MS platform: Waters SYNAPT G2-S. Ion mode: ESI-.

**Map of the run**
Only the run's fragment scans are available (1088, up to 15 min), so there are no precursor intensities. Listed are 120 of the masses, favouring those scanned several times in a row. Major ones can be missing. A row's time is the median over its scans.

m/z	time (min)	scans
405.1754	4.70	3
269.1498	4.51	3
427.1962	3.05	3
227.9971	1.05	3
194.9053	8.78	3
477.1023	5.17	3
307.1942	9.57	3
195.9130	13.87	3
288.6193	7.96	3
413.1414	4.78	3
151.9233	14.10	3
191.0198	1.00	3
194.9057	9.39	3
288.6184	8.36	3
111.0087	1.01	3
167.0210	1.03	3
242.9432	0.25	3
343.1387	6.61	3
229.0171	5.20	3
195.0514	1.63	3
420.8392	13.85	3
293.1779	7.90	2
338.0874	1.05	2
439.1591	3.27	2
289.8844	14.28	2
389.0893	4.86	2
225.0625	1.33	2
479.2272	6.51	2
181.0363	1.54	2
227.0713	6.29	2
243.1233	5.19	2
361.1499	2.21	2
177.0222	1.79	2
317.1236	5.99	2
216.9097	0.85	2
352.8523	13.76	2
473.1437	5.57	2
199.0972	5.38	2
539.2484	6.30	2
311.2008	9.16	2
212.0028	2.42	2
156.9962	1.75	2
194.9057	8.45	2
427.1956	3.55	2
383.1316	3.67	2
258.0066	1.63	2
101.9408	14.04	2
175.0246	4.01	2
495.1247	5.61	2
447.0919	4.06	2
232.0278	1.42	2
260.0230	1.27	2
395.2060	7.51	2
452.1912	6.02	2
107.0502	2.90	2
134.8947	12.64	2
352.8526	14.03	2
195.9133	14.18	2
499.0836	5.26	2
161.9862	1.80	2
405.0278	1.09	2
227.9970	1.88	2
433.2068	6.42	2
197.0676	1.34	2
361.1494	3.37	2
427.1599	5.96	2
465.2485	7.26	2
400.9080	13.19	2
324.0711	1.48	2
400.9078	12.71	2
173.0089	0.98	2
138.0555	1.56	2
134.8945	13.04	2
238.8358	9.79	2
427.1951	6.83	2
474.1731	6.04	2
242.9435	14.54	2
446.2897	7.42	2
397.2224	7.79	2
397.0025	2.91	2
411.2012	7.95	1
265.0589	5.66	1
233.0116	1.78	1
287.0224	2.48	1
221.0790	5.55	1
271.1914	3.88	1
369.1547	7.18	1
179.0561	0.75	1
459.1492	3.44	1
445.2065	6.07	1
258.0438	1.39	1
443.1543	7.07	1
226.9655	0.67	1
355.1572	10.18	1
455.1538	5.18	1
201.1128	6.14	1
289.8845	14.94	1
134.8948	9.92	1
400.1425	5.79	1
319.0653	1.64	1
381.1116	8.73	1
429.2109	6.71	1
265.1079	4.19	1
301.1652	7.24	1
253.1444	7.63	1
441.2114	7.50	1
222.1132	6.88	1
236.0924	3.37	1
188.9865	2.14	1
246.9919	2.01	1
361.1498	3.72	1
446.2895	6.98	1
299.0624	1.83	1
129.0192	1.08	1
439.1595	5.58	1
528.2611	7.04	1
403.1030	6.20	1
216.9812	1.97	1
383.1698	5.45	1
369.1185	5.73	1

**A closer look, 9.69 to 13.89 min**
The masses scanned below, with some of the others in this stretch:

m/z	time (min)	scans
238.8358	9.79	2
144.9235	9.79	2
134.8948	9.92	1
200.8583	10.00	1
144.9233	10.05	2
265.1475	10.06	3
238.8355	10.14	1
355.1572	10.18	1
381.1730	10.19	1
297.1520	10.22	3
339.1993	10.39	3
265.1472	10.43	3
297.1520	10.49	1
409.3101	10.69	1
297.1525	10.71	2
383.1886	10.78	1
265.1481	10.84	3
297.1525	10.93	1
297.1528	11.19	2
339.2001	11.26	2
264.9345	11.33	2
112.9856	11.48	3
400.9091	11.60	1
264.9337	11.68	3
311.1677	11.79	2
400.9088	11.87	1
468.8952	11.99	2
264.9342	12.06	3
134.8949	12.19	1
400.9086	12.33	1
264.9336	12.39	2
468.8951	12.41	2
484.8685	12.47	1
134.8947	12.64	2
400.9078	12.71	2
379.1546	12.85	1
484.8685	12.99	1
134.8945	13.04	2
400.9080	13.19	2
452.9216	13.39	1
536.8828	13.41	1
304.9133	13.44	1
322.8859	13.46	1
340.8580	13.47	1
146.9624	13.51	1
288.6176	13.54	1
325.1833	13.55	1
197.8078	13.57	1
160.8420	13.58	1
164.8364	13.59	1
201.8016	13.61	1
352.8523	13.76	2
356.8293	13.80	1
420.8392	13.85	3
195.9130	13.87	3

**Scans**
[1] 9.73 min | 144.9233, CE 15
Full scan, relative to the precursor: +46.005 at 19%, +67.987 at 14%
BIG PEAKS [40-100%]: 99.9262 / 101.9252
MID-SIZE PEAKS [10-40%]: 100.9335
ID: Likely inorganic or metal-containing ion. Estimated probability 0.80.

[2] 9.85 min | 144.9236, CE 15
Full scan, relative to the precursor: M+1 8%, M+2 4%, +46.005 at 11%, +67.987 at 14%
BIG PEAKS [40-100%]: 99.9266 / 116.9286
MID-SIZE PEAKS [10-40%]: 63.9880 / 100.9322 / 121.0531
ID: Likely metal adduct ion. Estimated probability 0.77.

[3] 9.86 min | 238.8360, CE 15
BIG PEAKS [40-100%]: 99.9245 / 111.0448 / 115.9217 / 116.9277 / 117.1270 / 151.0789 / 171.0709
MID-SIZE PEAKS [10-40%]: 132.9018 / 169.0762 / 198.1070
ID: Likely inorganic or metal-containing ion. This scan alone may not settle the call. Estimated probability 0.72. The spectrum may be mixed.

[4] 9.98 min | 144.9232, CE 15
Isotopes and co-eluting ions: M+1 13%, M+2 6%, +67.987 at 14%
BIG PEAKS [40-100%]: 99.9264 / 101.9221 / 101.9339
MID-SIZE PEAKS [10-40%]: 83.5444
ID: Likely metal adduct ion. This scan alone may not settle the call. Estimated probability 0.76.

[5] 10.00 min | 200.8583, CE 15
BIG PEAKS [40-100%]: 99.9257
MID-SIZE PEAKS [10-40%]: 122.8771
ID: Likely inorganic or metal-containing ion. This scan alone may not settle the call. Estimated probability 0.78.

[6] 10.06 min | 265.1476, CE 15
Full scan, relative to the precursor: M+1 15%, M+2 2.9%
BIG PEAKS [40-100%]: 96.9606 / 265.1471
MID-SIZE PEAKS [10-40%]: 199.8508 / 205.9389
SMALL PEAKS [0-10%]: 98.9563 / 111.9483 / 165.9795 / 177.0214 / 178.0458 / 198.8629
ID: Best ion formula, uncertain: C12H25O4S-.

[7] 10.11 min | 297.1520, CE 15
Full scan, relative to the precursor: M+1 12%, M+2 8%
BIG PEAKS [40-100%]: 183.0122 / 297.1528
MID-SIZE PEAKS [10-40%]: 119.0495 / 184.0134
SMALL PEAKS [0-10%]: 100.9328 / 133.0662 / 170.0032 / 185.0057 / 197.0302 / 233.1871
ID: Ion C16H25O3S-, likely [M-H]- of C16H26O3S; structure open. Estimated probability 0.93. Class: Benzene and substituted derivatives. This scan alone may not settle the call.

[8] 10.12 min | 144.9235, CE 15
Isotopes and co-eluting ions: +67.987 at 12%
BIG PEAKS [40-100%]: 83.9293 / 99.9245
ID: Likely inorganic or metal-containing ion. This scan alone may not settle the call. Estimated probability 0.77.

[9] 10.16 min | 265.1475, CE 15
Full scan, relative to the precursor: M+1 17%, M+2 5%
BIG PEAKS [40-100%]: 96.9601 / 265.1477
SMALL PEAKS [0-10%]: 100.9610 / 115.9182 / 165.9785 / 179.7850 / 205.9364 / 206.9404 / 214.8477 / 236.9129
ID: Best ion formula, uncertain: C12H25O4S-. Estimated probability 0.66. Class: Organic sulfuric acids and derivatives.
Ranked candidates for C12H26O4S [M-H]-:
- Dodecyl sulfate, CCCCCCCCCCCCOS(=O)(=O)O, p=0.24
- 2-ethyldecyl hydrogen sulfate, CCCCCCCCC(CC)COS(=O)(=O)O, p=0.04
- 2-butyloctyl hydrogen sulfate, CCCCCCC(CCCC)COS(=O)(=O)O, p=0.04
- 7-methylundecyl hydrogen sulfate, CCCCC(C)CCCCCCOS(=O)(=O)O, p=0.03
- none of these, p=0.65

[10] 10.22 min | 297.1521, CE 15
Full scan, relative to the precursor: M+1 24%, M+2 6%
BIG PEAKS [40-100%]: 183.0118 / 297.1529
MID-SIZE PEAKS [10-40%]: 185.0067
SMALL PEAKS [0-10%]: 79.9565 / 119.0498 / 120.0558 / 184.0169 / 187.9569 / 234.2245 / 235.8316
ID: Ion C16H25O3S-, likely [M-H]- of C16H26O3S; structure open. Estimated probability 0.92. Class: Benzene and substituted derivatives. This scan alone may not settle the call.
Ranked candidates for C16H26O3S [M-H]-:
- 4-decan-5-ylbenzenesulfonic acid, CCCCCC(CCCC)c1ccc(S(=O)(=O)O)cc1, p=0.12
- 4-decan-3-ylbenzenesulfonic acid, CCCCCCCC(CC)c1ccc(S(=O)(=O)O)cc1, p=0.04
- C10-LAS, CCCCCCC(CCC)c1ccc(S(=O)(=O)O)cc1, p=0.03
- none of these, p=0.81

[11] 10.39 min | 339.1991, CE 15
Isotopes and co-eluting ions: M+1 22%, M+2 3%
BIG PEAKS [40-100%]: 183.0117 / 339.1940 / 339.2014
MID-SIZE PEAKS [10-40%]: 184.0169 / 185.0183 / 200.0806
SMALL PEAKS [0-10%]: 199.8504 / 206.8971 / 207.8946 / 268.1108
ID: Best ion formula, uncertain: C19H31O3S-. Estimated probability 0.70.
Ranked candidates for C19H32O3S [M-H]-:
- 4-tridecylbenzenesulfonic acid, CCCCCCCCCCCCCc1ccc(S(=O)(=O)O)cc1, p=0.38
- none of these, p=0.62

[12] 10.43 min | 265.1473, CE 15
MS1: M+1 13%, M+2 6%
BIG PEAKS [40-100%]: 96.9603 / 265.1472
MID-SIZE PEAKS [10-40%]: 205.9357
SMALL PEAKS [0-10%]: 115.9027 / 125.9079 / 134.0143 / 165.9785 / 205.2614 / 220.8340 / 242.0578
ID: Best ion formula, uncertain: C12H25O4S-. Estimated probability 0.63. Class: Organic sulfuric acids and derivatives.

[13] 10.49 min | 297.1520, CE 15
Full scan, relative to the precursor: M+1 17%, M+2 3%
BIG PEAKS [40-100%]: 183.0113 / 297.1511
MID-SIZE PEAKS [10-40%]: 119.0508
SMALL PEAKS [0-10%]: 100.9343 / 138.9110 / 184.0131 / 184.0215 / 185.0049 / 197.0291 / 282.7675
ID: Ion C16H25O3S-, likely [M-H]- of C16H26O3S; structure open. Estimated probability 0.92. Class: Benzene and substituted derivatives. This scan alone may not settle the call.
Ranked candidates for C16H26O3S [M-H]-:
- 4-decan-5-ylbenzenesulfonic acid, CCCCCC(CCCC)c1ccc(S(=O)(=O)O)cc1, p=0.12
- 4-decan-3-ylbenzenesulfonic acid, CCCCCCCC(CC)c1ccc(S(=O)(=O)O)cc1, p=0.04
- C10-LAS, CCCCCCC(CCC)c1ccc(S(=O)(=O)O)cc1, p=0.03
- none of these, p=0.81

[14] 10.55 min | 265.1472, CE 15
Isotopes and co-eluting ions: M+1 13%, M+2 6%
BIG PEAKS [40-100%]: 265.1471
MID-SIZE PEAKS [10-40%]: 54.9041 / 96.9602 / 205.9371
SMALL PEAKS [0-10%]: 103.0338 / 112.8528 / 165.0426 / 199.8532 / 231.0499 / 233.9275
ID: Best ion formula, uncertain: C12H25O4S-.

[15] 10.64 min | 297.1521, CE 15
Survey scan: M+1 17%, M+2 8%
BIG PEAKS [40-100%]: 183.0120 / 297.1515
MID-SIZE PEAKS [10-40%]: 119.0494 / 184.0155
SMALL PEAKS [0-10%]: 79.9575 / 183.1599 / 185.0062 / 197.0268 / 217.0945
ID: Ion C16H25O3S-, likely [M-H]- of C16H26O3S; structure open. Estimated probability 0.92. Class: Benzene and substituted derivatives. This scan alone may not settle the call.
Ranked candidates for C16H26O3S [M-H]-:
- 4-decan-5-ylbenzenesulfonic acid, CCCCCC(CCCC)c1ccc(S(=O)(=O)O)cc1, p=0.12
- 4-decan-3-ylbenzenesulfonic acid, CCCCCCCC(CC)c1ccc(S(=O)(=O)O)cc1, p=0.04
- C10-LAS, CCCCCCC(CCC)c1ccc(S(=O)(=O)O)cc1, p=0.03
- none of these, p=0.81

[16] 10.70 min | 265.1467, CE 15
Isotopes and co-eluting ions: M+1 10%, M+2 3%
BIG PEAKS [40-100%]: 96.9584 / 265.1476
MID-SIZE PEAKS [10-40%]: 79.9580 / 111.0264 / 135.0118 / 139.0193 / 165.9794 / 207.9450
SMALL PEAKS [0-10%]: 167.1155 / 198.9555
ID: The ion is C12H25O4S-. This scan alone may not settle the call.

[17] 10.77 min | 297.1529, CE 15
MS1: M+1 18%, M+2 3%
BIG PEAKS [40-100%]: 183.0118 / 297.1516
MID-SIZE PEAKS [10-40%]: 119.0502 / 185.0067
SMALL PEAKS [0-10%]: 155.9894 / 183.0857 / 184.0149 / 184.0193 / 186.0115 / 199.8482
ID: Assigned ions: 183.0118 C8H7O3S-, 119.0502 C8H7O-. Ion C16H25O3S-, likely [M-H]- of C16H26O3S; structure open. Estimated probability 0.96.
Ranked candidates for C16H26O3S [M-H]-:
- 4-decan-5-ylbenzenesulfonic acid, CCCCCC(CCCC)c1ccc(S(=O)(=O)O)cc1, p=0.13
- 4-decan-3-ylbenzenesulfonic acid, CCCCCCCC(CC)c1ccc(S(=O)(=O)O)cc1, p=0.04
- C10-LAS, CCCCCCC(CCC)c1ccc(S(=O)(=O)O)cc1, p=0.04
- none of these, p=0.79

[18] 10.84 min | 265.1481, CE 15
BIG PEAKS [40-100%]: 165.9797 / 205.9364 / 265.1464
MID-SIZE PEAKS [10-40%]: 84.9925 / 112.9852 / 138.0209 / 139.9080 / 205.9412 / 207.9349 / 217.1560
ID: Best ion formula, uncertain: C12H25O4S-. This scan alone may not settle the call. Some main peaks are unassigned, so the spectrum may be mixed. The spectrum may be mixed.

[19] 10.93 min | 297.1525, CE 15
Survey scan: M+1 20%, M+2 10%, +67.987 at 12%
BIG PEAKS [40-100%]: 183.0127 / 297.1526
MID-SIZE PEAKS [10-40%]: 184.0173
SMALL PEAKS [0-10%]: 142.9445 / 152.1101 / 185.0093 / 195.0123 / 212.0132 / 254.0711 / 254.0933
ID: Ion C16H25O3S-, likely [M-H]- of C16H26O3S; structure open. Estimated probability 0.85.
Ranked candidates for C16H26O3S [M-H]-:
- 4-decan-3-ylbenzenesulfonic acid, CCCCCCCC(CC)c1ccc(S(=O)(=O)O)cc1, p=0.04
- 4-decan-5-ylbenzenesulfonic acid, CCCCCC(CCCC)c1ccc(S(=O)(=O)O)cc1, p=0.04
- 4-(7-methylnonan-3-yl)benzenesulfonic acid, CCC(C)CCCC(CC)c1ccc(S(=O)(=O)O)cc1, p=0.03
- none of these, p=0.89

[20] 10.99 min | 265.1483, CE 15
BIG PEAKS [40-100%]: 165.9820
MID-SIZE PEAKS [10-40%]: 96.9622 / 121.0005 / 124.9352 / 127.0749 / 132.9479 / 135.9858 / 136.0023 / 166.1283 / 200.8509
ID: The ion is C12H25O4S-. This scan alone may not settle the call. Some main peaks are unassigned, so the spectrum may be mixed. The spectrum may be mixed.

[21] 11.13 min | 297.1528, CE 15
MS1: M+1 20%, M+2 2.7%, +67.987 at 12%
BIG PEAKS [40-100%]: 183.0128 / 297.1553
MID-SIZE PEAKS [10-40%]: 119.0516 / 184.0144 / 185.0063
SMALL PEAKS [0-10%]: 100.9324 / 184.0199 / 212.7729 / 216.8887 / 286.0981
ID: Ion C16H25O3S-, likely [M-H]- of C16H26O3S; structure open. This scan alone may not settle the call. Estimated probability 0.93.

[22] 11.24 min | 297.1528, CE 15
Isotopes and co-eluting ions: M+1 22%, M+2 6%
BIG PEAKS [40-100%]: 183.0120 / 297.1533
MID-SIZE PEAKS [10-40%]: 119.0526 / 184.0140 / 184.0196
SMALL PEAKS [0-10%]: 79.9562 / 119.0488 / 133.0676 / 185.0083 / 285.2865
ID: Ion C16H25O3S-, likely [M-H]- of C16H26O3S; structure open. Estimated probability 0.93. Class: Benzene and substituted derivatives. This scan alone may not settle the call.

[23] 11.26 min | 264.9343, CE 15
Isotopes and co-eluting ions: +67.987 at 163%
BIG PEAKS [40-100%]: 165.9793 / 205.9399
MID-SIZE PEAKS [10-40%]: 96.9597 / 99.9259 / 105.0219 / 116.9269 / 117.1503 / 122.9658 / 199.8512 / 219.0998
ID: Likely inorganic or metal-containing ion. This scan alone may not settle the call. Estimated probability 0.78.

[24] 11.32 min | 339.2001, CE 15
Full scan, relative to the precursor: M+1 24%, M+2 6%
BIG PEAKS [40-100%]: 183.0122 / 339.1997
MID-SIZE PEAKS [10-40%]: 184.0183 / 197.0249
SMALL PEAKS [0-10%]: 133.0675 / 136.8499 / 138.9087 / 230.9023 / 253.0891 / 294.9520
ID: Ion C19H31O3S-, likely [M-H]- of C19H32O3S; structure open. Estimated probability 0.88.
Ranked candidates for C19H32O3S [M-H]-:
- 4-tridecylbenzenesulfonic acid, CCCCCCCCCCCCCc1ccc(S(=O)(=O)O)cc1, p=0.37
- none of these, p=0.63

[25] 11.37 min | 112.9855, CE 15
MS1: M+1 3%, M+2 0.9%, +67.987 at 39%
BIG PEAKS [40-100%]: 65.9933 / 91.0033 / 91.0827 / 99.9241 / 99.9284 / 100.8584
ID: Best ion formula, uncertain: C2F3O2-. Some main peaks are unassigned, so the spectrum may be mixed.

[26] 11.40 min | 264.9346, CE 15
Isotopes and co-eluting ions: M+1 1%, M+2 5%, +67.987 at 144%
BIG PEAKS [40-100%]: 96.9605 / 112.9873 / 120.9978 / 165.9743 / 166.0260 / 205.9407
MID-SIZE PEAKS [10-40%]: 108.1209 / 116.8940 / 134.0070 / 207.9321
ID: Likely inorganic or metal-containing ion. This scan alone may not settle the call. Estimated probability 0.78.

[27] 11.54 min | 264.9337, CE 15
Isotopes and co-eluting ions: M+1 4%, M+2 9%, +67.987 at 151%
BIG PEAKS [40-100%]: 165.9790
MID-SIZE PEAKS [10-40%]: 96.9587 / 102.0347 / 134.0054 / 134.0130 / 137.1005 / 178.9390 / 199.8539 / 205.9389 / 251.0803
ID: Likely inorganic or metal-containing ion. This scan alone may not settle the call. Estimated probability 0.78.

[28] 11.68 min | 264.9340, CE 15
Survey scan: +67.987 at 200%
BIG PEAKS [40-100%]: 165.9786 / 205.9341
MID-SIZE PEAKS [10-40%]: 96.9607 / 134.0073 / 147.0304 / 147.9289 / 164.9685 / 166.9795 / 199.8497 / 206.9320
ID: Likely inorganic or metal-containing ion. Estimated probability 0.80.

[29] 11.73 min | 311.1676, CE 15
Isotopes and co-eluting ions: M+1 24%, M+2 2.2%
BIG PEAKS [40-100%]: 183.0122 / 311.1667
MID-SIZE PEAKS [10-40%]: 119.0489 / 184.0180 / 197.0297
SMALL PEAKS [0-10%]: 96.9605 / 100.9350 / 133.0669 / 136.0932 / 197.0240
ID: Ion C17H27O3S-, likely [M-H]- of C17H28O3S; structure open. Estimated probability 0.81. Class: Benzene and substituted derivatives.
Ranked candidates for C17H28O3S [M-H]-:
- 4-undecylbenzenesulfonic acid, CCCCCCCCCCCc1ccc(S(=O)(=O)O)cc1, p=0.13
- 4-undecan-3-ylbenzenesulfonic acid, CCCCCCCCC(CC)c1ccc(S(=O)(=O)O)cc1, p=0.04
- none of these, p=0.83

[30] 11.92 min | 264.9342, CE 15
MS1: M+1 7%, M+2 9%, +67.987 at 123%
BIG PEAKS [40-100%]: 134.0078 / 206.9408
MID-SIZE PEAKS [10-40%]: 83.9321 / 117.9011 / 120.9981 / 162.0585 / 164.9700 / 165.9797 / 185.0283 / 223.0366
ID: Likely inorganic or metal-containing ion. This scan alone may not settle the call. Estimated probability 0.78.

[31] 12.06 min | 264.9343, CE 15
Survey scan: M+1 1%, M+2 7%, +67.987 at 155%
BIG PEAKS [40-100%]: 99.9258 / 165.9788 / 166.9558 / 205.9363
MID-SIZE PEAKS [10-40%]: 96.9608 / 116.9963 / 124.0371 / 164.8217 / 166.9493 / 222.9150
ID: Likely inorganic or metal-containing ion. This scan alone may not settle the call. Estimated probability 0.78.

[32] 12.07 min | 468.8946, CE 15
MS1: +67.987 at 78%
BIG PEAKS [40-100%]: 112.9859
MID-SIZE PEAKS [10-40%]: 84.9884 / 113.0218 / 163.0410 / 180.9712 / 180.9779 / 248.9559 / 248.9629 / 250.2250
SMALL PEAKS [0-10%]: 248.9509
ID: Probably not a sample metabolite as such: salt cluster ion, C7H3O10F6Na3K-. Estimated probability 0.67.

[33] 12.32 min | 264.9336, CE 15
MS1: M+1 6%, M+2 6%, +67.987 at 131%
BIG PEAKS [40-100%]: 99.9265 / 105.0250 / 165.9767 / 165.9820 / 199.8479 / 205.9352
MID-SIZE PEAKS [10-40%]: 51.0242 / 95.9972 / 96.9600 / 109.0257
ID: Likely inorganic or metal-containing ion. This scan alone may not settle the call. Estimated probability 0.78.

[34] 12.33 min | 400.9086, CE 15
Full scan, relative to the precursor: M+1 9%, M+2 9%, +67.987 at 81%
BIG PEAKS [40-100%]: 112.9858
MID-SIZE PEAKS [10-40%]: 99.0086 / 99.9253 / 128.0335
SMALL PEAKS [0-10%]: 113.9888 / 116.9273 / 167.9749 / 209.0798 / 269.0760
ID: Probably not a sample metabolite as such: salt cluster ion, C6H6O12Na4K-. This scan alone may not settle the call. Estimated probability 0.94.

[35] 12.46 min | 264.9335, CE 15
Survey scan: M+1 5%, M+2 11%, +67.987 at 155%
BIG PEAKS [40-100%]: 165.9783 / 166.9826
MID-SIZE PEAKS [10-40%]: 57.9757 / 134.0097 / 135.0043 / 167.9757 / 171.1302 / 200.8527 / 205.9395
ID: Likely inorganic or metal-containing ion. Estimated probability 0.80.

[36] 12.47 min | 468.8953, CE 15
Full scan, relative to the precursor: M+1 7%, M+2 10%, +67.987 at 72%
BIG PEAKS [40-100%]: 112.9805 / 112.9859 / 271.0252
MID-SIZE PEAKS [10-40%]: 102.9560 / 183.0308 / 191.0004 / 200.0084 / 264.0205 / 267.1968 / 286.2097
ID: Likely inorganic or metal-containing ion. This scan alone may not settle the call. Estimated probability 0.78.

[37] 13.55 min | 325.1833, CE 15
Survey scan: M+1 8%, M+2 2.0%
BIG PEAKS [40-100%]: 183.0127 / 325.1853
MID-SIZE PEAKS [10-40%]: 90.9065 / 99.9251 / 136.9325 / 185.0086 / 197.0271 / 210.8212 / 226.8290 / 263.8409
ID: The ion is C18H29O3S-. This scan alone may not settle the call.

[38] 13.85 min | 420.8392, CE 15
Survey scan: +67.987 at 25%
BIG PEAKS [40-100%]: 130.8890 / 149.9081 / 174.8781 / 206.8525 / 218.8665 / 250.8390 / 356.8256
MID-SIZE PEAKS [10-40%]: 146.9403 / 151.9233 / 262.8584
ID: Neutral losses: CH2O2 + H2O to 356.8256.

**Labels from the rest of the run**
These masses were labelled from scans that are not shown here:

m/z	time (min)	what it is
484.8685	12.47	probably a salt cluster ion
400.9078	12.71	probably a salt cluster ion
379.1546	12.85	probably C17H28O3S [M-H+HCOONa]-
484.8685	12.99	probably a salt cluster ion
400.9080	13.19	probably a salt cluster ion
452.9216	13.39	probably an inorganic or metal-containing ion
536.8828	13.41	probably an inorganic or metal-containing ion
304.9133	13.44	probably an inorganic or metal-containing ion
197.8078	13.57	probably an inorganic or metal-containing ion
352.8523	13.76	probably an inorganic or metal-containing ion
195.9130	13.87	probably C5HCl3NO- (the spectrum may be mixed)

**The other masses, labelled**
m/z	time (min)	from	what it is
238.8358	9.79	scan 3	probably an inorganic or metal-containing ion
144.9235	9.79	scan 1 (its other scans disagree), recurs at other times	probably an inorganic or metal-containing ion (perhaps background, or a peak's tail)
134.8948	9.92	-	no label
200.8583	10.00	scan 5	probably an inorganic or metal-containing ion
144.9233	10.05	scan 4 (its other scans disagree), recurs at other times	probably a metal adduct ion (perhaps background, or a peak's tail)
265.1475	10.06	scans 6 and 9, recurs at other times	tentatively C12H25O4S- (perhaps background, or a peak's tail)
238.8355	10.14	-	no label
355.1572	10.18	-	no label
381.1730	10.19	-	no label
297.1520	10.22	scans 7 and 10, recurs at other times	probably C16H26O3S [M-H]- (perhaps background, or a peak's tail)
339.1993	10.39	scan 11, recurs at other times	tentatively C19H31O3S- (perhaps background, or a peak's tail)
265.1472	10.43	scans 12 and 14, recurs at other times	tentatively C12H25O4S- (perhaps background, or a peak's tail)
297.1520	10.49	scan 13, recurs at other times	probably C16H26O3S [M-H]- (perhaps background, or a peak's tail)
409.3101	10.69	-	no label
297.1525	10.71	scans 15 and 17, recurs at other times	probably C16H26O3S [M-H]- (perhaps background, or a peak's tail)
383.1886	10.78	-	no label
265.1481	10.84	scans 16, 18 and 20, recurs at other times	probably C12H25O4S- (perhaps background, or a peak's tail)
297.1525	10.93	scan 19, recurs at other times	probably C16H26O3S [M-H]- (perhaps background, or a peak's tail)
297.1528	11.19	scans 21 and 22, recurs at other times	probably C16H26O3S [M-H]- (perhaps background, or a peak's tail)
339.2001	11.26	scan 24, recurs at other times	probably C19H32O3S [M-H]- (perhaps background, or a peak's tail)
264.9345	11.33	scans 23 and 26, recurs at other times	probably an inorganic or metal-containing ion (perhaps background, or a peak's tail)
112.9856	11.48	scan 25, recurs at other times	tentatively C2F3O2- (the spectrum may be mixed) (perhaps background, or a peak's tail)
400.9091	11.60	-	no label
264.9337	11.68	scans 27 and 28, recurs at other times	probably an inorganic or metal-containing ion (perhaps background, or a peak's tail)
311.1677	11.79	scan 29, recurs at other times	probably C17H28O3S [M-H]- (perhaps background, or a peak's tail)
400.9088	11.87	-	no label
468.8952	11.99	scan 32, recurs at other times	probably a salt cluster ion (perhaps background, or a peak's tail)
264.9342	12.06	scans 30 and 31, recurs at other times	probably an inorganic or metal-containing ion (perhaps background, or a peak's tail)
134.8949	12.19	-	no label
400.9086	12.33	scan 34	probably a salt cluster ion
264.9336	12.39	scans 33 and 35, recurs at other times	probably an inorganic or metal-containing ion (perhaps background, or a peak's tail)
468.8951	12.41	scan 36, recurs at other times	probably an inorganic or metal-containing ion (perhaps background, or a peak's tail)
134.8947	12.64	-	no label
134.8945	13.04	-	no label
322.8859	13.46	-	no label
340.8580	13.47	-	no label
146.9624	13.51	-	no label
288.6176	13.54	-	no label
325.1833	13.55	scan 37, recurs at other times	probably C18H29O3S- (perhaps background, or a peak's tail)
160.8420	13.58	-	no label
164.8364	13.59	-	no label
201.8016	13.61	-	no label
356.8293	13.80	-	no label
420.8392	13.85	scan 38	no label